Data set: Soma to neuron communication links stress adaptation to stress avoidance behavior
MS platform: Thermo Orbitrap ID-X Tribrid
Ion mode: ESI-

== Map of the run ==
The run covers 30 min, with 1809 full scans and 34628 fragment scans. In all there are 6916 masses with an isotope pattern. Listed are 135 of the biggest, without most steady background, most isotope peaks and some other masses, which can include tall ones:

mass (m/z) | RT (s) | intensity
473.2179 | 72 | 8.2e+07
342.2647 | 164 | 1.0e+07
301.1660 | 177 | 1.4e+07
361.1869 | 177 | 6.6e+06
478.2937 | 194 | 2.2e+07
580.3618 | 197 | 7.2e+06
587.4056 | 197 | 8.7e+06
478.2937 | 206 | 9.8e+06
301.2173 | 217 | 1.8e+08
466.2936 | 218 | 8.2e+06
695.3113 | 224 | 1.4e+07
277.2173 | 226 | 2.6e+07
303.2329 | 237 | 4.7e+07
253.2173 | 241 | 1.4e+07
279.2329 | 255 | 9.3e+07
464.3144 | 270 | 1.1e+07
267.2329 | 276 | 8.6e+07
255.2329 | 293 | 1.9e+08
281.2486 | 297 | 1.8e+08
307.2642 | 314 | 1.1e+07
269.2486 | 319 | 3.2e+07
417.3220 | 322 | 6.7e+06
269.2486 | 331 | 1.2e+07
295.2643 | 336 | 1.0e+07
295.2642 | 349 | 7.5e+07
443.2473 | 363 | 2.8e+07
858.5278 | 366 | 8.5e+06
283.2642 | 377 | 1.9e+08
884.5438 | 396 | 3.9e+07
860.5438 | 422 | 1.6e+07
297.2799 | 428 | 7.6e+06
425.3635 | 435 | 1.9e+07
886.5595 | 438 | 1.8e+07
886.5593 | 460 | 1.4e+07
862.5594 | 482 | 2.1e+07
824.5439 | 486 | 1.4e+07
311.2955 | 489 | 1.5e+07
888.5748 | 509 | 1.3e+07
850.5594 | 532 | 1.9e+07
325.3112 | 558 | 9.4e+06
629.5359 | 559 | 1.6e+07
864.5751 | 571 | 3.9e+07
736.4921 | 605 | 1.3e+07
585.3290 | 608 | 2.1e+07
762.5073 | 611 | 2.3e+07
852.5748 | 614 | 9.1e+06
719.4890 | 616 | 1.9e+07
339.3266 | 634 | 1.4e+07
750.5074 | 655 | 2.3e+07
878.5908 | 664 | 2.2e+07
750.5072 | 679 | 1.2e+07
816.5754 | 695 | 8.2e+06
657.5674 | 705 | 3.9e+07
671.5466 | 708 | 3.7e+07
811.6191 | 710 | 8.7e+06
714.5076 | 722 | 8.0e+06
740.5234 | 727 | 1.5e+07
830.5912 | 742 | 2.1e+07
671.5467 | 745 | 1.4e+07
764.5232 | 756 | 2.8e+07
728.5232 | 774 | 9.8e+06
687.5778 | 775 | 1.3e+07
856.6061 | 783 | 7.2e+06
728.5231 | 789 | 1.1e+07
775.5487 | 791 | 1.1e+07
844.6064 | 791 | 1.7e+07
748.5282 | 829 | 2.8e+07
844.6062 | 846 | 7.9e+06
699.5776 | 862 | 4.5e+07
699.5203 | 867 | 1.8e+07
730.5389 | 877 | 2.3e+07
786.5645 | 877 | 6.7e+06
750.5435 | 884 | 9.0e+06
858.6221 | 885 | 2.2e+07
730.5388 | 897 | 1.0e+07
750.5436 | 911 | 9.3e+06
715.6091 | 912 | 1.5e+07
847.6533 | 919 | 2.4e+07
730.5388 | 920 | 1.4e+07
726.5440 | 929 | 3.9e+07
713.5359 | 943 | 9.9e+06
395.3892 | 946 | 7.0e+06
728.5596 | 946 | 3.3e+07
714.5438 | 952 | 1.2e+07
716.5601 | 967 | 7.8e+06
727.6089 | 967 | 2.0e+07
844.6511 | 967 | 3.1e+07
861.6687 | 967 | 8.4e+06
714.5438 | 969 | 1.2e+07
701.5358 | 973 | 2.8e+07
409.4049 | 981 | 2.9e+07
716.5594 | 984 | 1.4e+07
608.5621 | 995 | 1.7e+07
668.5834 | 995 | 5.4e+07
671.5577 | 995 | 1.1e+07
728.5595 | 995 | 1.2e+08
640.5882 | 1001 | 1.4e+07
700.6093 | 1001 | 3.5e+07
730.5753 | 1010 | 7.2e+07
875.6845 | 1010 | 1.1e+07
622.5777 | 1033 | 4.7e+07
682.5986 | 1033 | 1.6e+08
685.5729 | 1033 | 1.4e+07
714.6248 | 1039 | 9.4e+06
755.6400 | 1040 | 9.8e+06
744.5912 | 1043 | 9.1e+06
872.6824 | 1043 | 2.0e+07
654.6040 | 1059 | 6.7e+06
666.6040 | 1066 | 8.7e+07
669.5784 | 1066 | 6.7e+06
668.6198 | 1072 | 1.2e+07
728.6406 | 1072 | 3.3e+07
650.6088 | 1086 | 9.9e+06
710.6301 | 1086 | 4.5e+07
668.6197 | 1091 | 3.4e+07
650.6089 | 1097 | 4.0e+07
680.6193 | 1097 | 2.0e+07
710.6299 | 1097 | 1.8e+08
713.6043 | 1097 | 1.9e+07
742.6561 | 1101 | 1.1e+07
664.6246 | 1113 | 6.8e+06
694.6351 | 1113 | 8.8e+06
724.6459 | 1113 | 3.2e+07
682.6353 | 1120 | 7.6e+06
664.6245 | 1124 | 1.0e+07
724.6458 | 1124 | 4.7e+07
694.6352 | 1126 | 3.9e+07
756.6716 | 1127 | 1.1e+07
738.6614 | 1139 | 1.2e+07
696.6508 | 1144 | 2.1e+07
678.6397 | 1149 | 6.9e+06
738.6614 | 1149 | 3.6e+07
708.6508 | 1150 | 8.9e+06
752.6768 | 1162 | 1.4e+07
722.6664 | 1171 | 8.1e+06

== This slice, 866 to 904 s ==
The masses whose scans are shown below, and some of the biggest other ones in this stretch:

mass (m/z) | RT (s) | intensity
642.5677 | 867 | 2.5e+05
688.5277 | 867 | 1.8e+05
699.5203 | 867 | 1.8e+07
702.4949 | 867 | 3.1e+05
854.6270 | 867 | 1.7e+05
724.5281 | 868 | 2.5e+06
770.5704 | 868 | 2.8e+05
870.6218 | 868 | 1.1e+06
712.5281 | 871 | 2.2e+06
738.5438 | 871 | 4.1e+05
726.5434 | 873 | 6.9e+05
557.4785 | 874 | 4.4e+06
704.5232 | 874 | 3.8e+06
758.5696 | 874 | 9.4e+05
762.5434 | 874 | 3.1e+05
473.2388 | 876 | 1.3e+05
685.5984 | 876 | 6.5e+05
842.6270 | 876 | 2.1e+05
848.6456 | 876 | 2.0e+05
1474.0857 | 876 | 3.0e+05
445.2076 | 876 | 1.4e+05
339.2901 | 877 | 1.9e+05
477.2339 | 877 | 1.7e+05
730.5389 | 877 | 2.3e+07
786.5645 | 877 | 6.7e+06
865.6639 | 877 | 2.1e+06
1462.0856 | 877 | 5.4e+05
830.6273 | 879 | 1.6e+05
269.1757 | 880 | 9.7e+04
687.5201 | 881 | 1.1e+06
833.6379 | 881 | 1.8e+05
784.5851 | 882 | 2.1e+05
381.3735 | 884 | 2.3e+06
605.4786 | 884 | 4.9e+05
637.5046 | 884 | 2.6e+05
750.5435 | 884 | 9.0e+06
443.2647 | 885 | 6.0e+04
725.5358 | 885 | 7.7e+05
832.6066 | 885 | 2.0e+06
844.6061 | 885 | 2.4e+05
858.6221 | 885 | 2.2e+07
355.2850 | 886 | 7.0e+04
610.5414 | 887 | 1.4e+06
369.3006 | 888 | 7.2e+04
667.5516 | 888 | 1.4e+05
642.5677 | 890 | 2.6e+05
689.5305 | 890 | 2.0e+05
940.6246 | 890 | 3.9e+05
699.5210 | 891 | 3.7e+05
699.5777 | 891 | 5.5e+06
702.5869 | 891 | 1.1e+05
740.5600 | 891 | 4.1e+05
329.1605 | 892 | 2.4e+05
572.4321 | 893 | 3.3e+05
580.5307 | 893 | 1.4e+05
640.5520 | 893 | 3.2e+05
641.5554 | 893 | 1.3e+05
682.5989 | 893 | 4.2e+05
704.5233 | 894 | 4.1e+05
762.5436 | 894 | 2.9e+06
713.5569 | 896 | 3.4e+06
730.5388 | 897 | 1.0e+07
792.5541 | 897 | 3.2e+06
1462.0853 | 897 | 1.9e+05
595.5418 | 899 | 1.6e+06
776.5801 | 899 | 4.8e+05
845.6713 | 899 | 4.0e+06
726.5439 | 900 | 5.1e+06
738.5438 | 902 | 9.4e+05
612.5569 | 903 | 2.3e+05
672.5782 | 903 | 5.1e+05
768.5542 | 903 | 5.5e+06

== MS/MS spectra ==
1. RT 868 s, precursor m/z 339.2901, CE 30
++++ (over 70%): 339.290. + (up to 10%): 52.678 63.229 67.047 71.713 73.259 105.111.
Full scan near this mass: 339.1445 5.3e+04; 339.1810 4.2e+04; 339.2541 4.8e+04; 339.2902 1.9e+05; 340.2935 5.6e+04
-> Tentative composition C21H39O3-. A better scan would help confirm this. The spectrum may be mixed.

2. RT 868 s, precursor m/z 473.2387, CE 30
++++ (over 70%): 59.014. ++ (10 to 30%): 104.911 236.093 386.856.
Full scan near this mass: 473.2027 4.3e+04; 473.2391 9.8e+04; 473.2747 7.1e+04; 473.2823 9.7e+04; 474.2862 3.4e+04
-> Tentative composition C23H37O10-. Estimated probability 0.60. The spectrum may be mixed.
Peaks: 59.014 C2H3O2-

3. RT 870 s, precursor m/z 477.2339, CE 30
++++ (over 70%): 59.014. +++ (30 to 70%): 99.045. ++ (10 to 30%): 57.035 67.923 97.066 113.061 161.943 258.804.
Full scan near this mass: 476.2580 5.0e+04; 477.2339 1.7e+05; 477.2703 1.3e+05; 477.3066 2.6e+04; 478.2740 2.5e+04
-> Tentative composition C22H37O11-. Estimated probability 0.86. The spectrum may be mixed.
Peaks: 57.035 C3H5O-; 59.014 C2H3O2-; 97.066 C6H9O-; 99.045 C5H7O2-; 113.061 C6H9O2-

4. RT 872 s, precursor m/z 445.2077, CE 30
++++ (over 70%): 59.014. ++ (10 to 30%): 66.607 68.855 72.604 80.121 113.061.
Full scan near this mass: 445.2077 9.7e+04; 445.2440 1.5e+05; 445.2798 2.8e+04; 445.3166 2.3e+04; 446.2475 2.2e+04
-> Tentative composition C21H33O10-. Estimated probability 0.79. The spectrum may be mixed.
Peaks: 59.014 C2H3O2-; 113.061 C6H9O2-

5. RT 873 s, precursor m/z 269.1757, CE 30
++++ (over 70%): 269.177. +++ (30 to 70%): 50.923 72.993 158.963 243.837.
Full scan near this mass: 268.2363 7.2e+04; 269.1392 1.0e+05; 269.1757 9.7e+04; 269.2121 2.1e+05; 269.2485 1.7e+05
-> Tentative composition C15H25O4-. The spectrum may be mixed.

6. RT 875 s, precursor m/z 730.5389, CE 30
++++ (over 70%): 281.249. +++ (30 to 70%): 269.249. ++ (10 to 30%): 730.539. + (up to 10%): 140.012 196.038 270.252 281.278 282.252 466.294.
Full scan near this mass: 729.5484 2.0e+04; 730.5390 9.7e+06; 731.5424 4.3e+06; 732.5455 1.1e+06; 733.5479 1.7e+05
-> phosphatidylethanolamine; PE 17:0_18:1; C40H78NO8P; [M-H]-.
Peaks: 269.249 C17H33O2-; 281.249 C18H33O2-; 730.539 precursor

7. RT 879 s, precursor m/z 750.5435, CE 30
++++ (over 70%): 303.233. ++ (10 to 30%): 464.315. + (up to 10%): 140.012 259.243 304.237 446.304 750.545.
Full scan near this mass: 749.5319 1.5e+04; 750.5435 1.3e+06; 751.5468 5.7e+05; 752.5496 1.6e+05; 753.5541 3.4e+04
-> Likely formula C43H78NO7P ([M-H]-, ion C43H77NO7P-). Estimated probability 0.99. Likely class: Glycerophospholipids.
Peaks: 303.233 C20H31O2-; 446.304 C23H45NO5P-; 464.315 C23H47NO6P-; 750.545 precursor

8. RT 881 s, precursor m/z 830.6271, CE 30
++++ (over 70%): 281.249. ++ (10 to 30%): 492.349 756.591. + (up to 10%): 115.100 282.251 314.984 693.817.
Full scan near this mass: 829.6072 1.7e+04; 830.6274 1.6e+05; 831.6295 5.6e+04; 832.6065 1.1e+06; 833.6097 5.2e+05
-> Likely formula C44H86NO7P ([M+CH3COO]-, ion C46H89NO9P-). Estimated probability 0.94. Likely class: Glycerophospholipids.
Peaks: 281.249 C18H33O2-; 756.591 C43H83NO7P- loss of C3H6O2

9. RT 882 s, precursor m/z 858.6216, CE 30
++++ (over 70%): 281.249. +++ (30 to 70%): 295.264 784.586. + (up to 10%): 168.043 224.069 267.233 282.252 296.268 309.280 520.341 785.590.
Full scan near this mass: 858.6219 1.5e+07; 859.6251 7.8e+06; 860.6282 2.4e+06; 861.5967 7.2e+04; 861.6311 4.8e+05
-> PC 18:1_19:1, C45H86NO8P, [M+CH3COO]-; phosphatidylcholine by its class-specific fragments. Chain lengths come from the fragments; sn-positions and double-bond positions are open.
Peaks: 281.249 C18H33O2-; 295.264 C19H35O2-; 309.280 C20H37O2-; 520.341 C26H51NO7P-; 784.586 C44H83NO8P- loss of C3H6O2

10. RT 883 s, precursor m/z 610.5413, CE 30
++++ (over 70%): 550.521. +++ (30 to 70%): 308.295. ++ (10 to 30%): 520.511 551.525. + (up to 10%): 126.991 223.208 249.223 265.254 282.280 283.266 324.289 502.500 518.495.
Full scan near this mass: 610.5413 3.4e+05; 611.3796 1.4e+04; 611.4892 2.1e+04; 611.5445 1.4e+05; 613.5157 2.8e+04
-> Likely formula C35H69NO3 ([M+CH3COO]-, ion C37H72NO5-). Estimated probability 0.99. Likely class: Sphingolipids.
Peaks: 249.223 C17H29O-; 265.254 C18H33O-; 282.280 C18H36NO-; 308.295 C20H38NO-; 518.495 C34H64NO2- loss of C3H8O3; 520.511 C34H66NO2- loss of C3H6O3; 550.521 C35H68NO3- loss of C2H4O2

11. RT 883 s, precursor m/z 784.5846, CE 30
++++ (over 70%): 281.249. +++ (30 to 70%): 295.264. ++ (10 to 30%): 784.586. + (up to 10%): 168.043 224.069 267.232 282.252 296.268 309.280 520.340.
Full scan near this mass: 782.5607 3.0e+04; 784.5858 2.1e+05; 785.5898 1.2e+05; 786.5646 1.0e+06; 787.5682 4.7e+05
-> Likely formula C44H84NO8P ([M-H]-, ion C44H83NO8P-). Estimated probability 0.99. Likely class: Glycerophospholipids.
Peaks: 281.249 C18H33O2-; 295.264 C19H35O2-; 520.340 C26H51NO7P-; 784.586 precursor

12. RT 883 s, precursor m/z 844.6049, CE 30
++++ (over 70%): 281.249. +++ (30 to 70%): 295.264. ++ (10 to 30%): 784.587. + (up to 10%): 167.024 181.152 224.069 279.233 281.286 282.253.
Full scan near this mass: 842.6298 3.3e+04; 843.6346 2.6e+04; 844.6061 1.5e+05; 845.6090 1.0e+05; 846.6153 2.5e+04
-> [M+HCOO]- of PC 18:1_19:1, C45H86NO8P (rule-based lipid annotation).
Peaks: 224.069 C7H15NO5P-; 281.249 C18H33O2-; 281.286 C19H37O-; 295.264 C19H35O2-; 784.587 C44H83NO8P- loss of C2H4O2

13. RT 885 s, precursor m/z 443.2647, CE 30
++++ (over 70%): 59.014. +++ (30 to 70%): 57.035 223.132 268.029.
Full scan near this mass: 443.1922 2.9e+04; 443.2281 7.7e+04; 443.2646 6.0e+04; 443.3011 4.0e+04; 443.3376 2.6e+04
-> Tentative composition C23H39O8-. Estimated probability 0.73. The spectrum may be mixed.
Peaks: 57.035 C3H5O-; 59.014 C2H3O2-

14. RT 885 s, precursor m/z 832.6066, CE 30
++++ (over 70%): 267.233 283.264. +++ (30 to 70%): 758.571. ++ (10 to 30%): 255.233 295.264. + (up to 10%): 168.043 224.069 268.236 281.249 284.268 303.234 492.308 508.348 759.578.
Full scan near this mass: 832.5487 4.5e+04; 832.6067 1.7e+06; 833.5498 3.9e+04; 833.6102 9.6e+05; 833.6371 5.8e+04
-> PC 17:1_18:0, C43H84NO8P, [M+CH3COO]-; phosphatidylcholine by its class-specific fragments.
Peaks: 168.043 C4H11NO4P-; 255.233 C16H31O2-; 267.233 C17H31O2-; 283.264 C18H35O2-; 295.264 C19H35O2-; 303.234 C20H31O2-; 758.571 C42H81NO8P- loss of C3H6O2

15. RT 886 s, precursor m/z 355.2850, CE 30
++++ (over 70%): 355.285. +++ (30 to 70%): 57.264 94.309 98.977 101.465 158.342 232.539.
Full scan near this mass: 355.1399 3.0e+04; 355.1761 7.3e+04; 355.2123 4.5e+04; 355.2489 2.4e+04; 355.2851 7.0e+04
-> The ion is C21H39O4-. A better scan would help confirm this. Some main peaks are unassigned, so the spectrum may be mixed. The spectrum may be mixed.

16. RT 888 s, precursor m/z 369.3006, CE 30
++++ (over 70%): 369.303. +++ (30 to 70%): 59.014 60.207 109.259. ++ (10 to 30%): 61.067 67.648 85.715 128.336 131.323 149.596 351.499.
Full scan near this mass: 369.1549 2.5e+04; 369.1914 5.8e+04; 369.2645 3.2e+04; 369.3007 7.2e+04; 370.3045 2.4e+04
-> The ion is C22H41O4-. A better scan would help confirm this. Some main peaks are unassigned, so the spectrum may be mixed. The spectrum may be mixed.

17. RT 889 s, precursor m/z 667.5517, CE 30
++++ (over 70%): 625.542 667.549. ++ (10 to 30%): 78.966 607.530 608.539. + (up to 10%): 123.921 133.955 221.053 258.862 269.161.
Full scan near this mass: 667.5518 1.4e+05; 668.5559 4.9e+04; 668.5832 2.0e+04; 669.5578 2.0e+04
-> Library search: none. Formula candidates: C40H75O7-, score 0.84. If C40H75O7-: assigned product ions: 625.542 C38H73O6-, 607.530 C38H71O5-, 269.161 C11H25O7-. Neutral losses: C2H2O to 625.542, C2H4O2 to 607.530.

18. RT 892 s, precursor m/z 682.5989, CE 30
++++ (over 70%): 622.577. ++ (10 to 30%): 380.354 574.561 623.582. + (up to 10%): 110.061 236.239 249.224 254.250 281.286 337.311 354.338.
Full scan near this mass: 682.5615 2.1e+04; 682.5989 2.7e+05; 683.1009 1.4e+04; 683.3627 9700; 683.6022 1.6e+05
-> The ion is C41H80NO6-. Estimated probability 1.00.
Peaks: 110.061 C6H8NO-; 236.239 C16H30N-; 281.286 C19H37O-; 337.311 C22H41O2-; 354.338 C22H44NO2-; 380.354 C24H46NO2-; 622.577 C39H76NO4- loss of C2H4O2

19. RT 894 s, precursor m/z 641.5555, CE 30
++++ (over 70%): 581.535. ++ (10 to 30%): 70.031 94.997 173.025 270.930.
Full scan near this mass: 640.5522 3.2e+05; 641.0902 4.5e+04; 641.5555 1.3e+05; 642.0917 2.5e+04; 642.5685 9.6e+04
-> The ion is C38H74NO6-. The selected precursor is its M+1 isotope peak.

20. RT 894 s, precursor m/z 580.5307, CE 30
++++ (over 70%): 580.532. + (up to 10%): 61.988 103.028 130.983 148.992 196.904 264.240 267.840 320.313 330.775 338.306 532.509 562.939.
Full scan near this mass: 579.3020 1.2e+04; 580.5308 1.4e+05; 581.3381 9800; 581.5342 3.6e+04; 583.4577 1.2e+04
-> Tentative composition C36H70NO4-. A better scan would help confirm this.

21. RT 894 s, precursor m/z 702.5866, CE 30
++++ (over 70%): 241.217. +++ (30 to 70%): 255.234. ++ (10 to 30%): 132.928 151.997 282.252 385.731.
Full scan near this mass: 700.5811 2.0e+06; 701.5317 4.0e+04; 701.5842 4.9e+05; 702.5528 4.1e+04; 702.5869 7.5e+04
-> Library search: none. Formula candidates: C40H80NO8-, score 0.13.

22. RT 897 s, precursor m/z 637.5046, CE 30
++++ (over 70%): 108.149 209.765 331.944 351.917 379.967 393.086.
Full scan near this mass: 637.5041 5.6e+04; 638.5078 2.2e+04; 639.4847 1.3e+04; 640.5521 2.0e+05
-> Likely inorganic or metal-containing ion. Estimated probability 0.65.

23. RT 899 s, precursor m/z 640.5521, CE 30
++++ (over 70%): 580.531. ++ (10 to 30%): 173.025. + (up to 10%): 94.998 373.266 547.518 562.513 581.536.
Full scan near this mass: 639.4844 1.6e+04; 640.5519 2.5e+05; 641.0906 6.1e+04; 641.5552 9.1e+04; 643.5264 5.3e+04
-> A weak lead: Cer 36:1;O3, C36H71NO4, [M+CH3COO]-. A better scan would help confirm this. Estimated probability 0.67.
Peaks: 580.531 C36H70NO4- loss of C2H4O2

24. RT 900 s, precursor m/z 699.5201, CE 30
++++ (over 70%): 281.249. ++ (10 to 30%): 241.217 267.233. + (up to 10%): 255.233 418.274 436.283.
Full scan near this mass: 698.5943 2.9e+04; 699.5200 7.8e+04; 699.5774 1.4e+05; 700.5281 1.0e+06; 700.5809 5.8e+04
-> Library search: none. No formula scored well. The spectrum may be mixed.

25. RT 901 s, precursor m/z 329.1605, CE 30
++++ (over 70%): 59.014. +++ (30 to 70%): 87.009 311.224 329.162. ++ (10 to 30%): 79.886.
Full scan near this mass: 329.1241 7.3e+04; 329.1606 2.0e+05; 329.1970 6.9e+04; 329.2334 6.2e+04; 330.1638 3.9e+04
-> Tentative composition C16H25O7-. Estimated probability 0.84. The spectrum may be mixed.
Peaks: 59.014 C2H3O2-; 87.009 C3H3O3-; 329.162 precursor

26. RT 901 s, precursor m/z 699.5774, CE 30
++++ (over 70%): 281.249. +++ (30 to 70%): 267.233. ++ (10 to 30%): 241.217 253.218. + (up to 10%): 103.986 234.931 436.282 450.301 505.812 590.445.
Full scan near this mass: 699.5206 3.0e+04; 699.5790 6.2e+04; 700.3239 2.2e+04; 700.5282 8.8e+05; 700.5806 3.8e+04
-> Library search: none. Formula candidates: C41H79O8-, score 0.76. If C41H79O8-: assigned product ions: 281.249 C18H33O2-, 267.233 C17H31O2-, 241.217 C15H29O2-. The spectrum may be mixed.

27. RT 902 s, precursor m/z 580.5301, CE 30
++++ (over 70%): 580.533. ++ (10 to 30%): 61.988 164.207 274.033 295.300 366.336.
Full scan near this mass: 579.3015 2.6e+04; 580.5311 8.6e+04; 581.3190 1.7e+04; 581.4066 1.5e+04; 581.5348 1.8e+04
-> Comes out with scan 23, and the two masses fit one molecule, C36H71NO4, as [M+CH3COO]- there and [M-H]- here. That would make the ion C36H70NO4-.

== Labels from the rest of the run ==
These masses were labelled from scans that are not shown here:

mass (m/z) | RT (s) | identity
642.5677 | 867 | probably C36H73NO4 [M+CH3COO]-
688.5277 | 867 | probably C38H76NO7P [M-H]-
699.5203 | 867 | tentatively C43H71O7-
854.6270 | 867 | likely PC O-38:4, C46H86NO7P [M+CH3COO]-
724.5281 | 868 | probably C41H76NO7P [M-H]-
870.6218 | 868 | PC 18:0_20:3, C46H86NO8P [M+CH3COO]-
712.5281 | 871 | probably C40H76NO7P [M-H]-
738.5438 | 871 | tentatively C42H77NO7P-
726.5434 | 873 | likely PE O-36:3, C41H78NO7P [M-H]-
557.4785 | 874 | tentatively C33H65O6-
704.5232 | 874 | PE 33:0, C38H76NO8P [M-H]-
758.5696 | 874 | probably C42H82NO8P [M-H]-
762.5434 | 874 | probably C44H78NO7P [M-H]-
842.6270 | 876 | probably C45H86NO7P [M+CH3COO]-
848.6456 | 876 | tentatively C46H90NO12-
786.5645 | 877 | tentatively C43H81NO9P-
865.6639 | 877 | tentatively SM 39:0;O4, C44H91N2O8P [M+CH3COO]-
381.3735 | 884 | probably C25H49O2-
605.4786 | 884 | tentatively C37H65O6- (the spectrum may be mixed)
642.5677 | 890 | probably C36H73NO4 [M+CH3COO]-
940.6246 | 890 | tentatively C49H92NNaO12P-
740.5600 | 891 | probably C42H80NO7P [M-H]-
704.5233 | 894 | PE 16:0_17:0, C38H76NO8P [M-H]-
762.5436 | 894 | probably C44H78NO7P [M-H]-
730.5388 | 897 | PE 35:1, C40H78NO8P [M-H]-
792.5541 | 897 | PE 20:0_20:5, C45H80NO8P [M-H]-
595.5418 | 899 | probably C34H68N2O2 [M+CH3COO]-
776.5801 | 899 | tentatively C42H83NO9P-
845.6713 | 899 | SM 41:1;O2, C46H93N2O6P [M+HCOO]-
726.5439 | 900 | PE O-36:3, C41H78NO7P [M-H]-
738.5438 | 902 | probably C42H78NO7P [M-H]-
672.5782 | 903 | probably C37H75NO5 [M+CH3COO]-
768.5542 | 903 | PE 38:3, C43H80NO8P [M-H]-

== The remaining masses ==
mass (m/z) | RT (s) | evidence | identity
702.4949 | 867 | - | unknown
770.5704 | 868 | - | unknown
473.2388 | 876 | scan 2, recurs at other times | tentatively C23H37O10- (the spectrum may be mixed) (perhaps background, or a peak's tail)
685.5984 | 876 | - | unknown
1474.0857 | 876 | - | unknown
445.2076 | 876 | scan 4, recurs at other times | tentatively C21H33O10- (the spectrum may be mixed) (perhaps background, or a peak's tail)
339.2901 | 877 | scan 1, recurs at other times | tentatively C21H39O3- (the spectrum may be mixed) (perhaps background, or a peak's tail)
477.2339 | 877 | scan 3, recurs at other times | tentatively C22H37O11- (the spectrum may be mixed) (perhaps background, or a peak's tail)
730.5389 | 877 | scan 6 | PE 17:0_18:1, C40H78NO8P [M-H]-
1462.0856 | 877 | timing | probably [2M-H]- of the molecule that gives 730.5389 (PE 17:0_18:1)
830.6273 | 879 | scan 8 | probably C44H86NO7P [M+CH3COO]-
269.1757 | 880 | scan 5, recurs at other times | tentatively C15H25O4- (the spectrum may be mixed) (perhaps background, or a peak's tail)
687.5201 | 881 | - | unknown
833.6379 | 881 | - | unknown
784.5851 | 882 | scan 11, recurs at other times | probably C44H84NO8P [M-H]- (perhaps background, or a peak's tail)
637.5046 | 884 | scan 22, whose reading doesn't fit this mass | unknown
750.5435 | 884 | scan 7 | probably C43H78NO7P [M-H]-
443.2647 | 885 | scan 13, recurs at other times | tentatively C23H39O8- (the spectrum may be mixed) (perhaps background, or a peak's tail)
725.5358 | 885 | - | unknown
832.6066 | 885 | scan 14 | PC 17:1_18:0, C43H84NO8P [M+CH3COO]-
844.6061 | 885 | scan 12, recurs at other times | PC 18:1_19:1, C45H86NO8P [M+HCOO]- (perhaps background, or a peak's tail)
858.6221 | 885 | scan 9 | PC 18:1_19:1, C45H86NO8P [M+CH3COO]-
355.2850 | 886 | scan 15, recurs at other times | probably C21H39O4- (the spectrum may be mixed) (perhaps background, or a peak's tail)
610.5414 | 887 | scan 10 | probably C35H69NO3 [M+CH3COO]-
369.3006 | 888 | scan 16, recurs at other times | probably C22H41O4- (the spectrum may be mixed) (perhaps background, or a peak's tail)
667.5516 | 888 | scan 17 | unknown
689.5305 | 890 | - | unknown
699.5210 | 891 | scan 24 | unknown
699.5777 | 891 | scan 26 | unknown
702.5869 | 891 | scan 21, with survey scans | probably an isotope peak of 699.5777
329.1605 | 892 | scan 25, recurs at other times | tentatively C16H25O7- (the spectrum may be mixed) (perhaps background, or a peak's tail)
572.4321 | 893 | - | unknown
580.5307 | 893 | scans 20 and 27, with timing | probably [M-H]- of the molecule that gives 640.5520 (tentatively Cer 36:1;O3)
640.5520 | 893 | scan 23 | tentatively Cer 36:1;O3, C36H71NO4 [M+CH3COO]-
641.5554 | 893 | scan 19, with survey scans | probably an isotope peak of 640.5520
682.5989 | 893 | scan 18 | C41H80NO6-
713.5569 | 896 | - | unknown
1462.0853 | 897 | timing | probably [2M-H]- of the molecule that gives 730.5388 (PE 35:1)
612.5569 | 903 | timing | probably [M-H]- of the molecule that gives 672.5782 (C37H75NO5)

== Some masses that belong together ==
- At 877 s, 2 masses probably come from one molecule, PE 17:0_18:1 (C40H78NO8P): 730.5389 [M-H]- and 1462.0856 [2M-H]-.
- At 893 s, 2 masses probably come from one molecule, tentatively Cer 36:1;O3 (C36H71NO4): 640.5520 [M+CH3COO]- and 580.5307 [M-H]-.
- At 897 s, 2 masses probably come from one molecule, PE 35:1 (C40H78NO8P): 730.5388 [M-H]- and 1462.0853 [2M-H]-.
- At 903 s, 2 masses probably come from one molecule, C37H75NO5: 672.5782 [M+CH3COO]- and 612.5569 [M-H]-.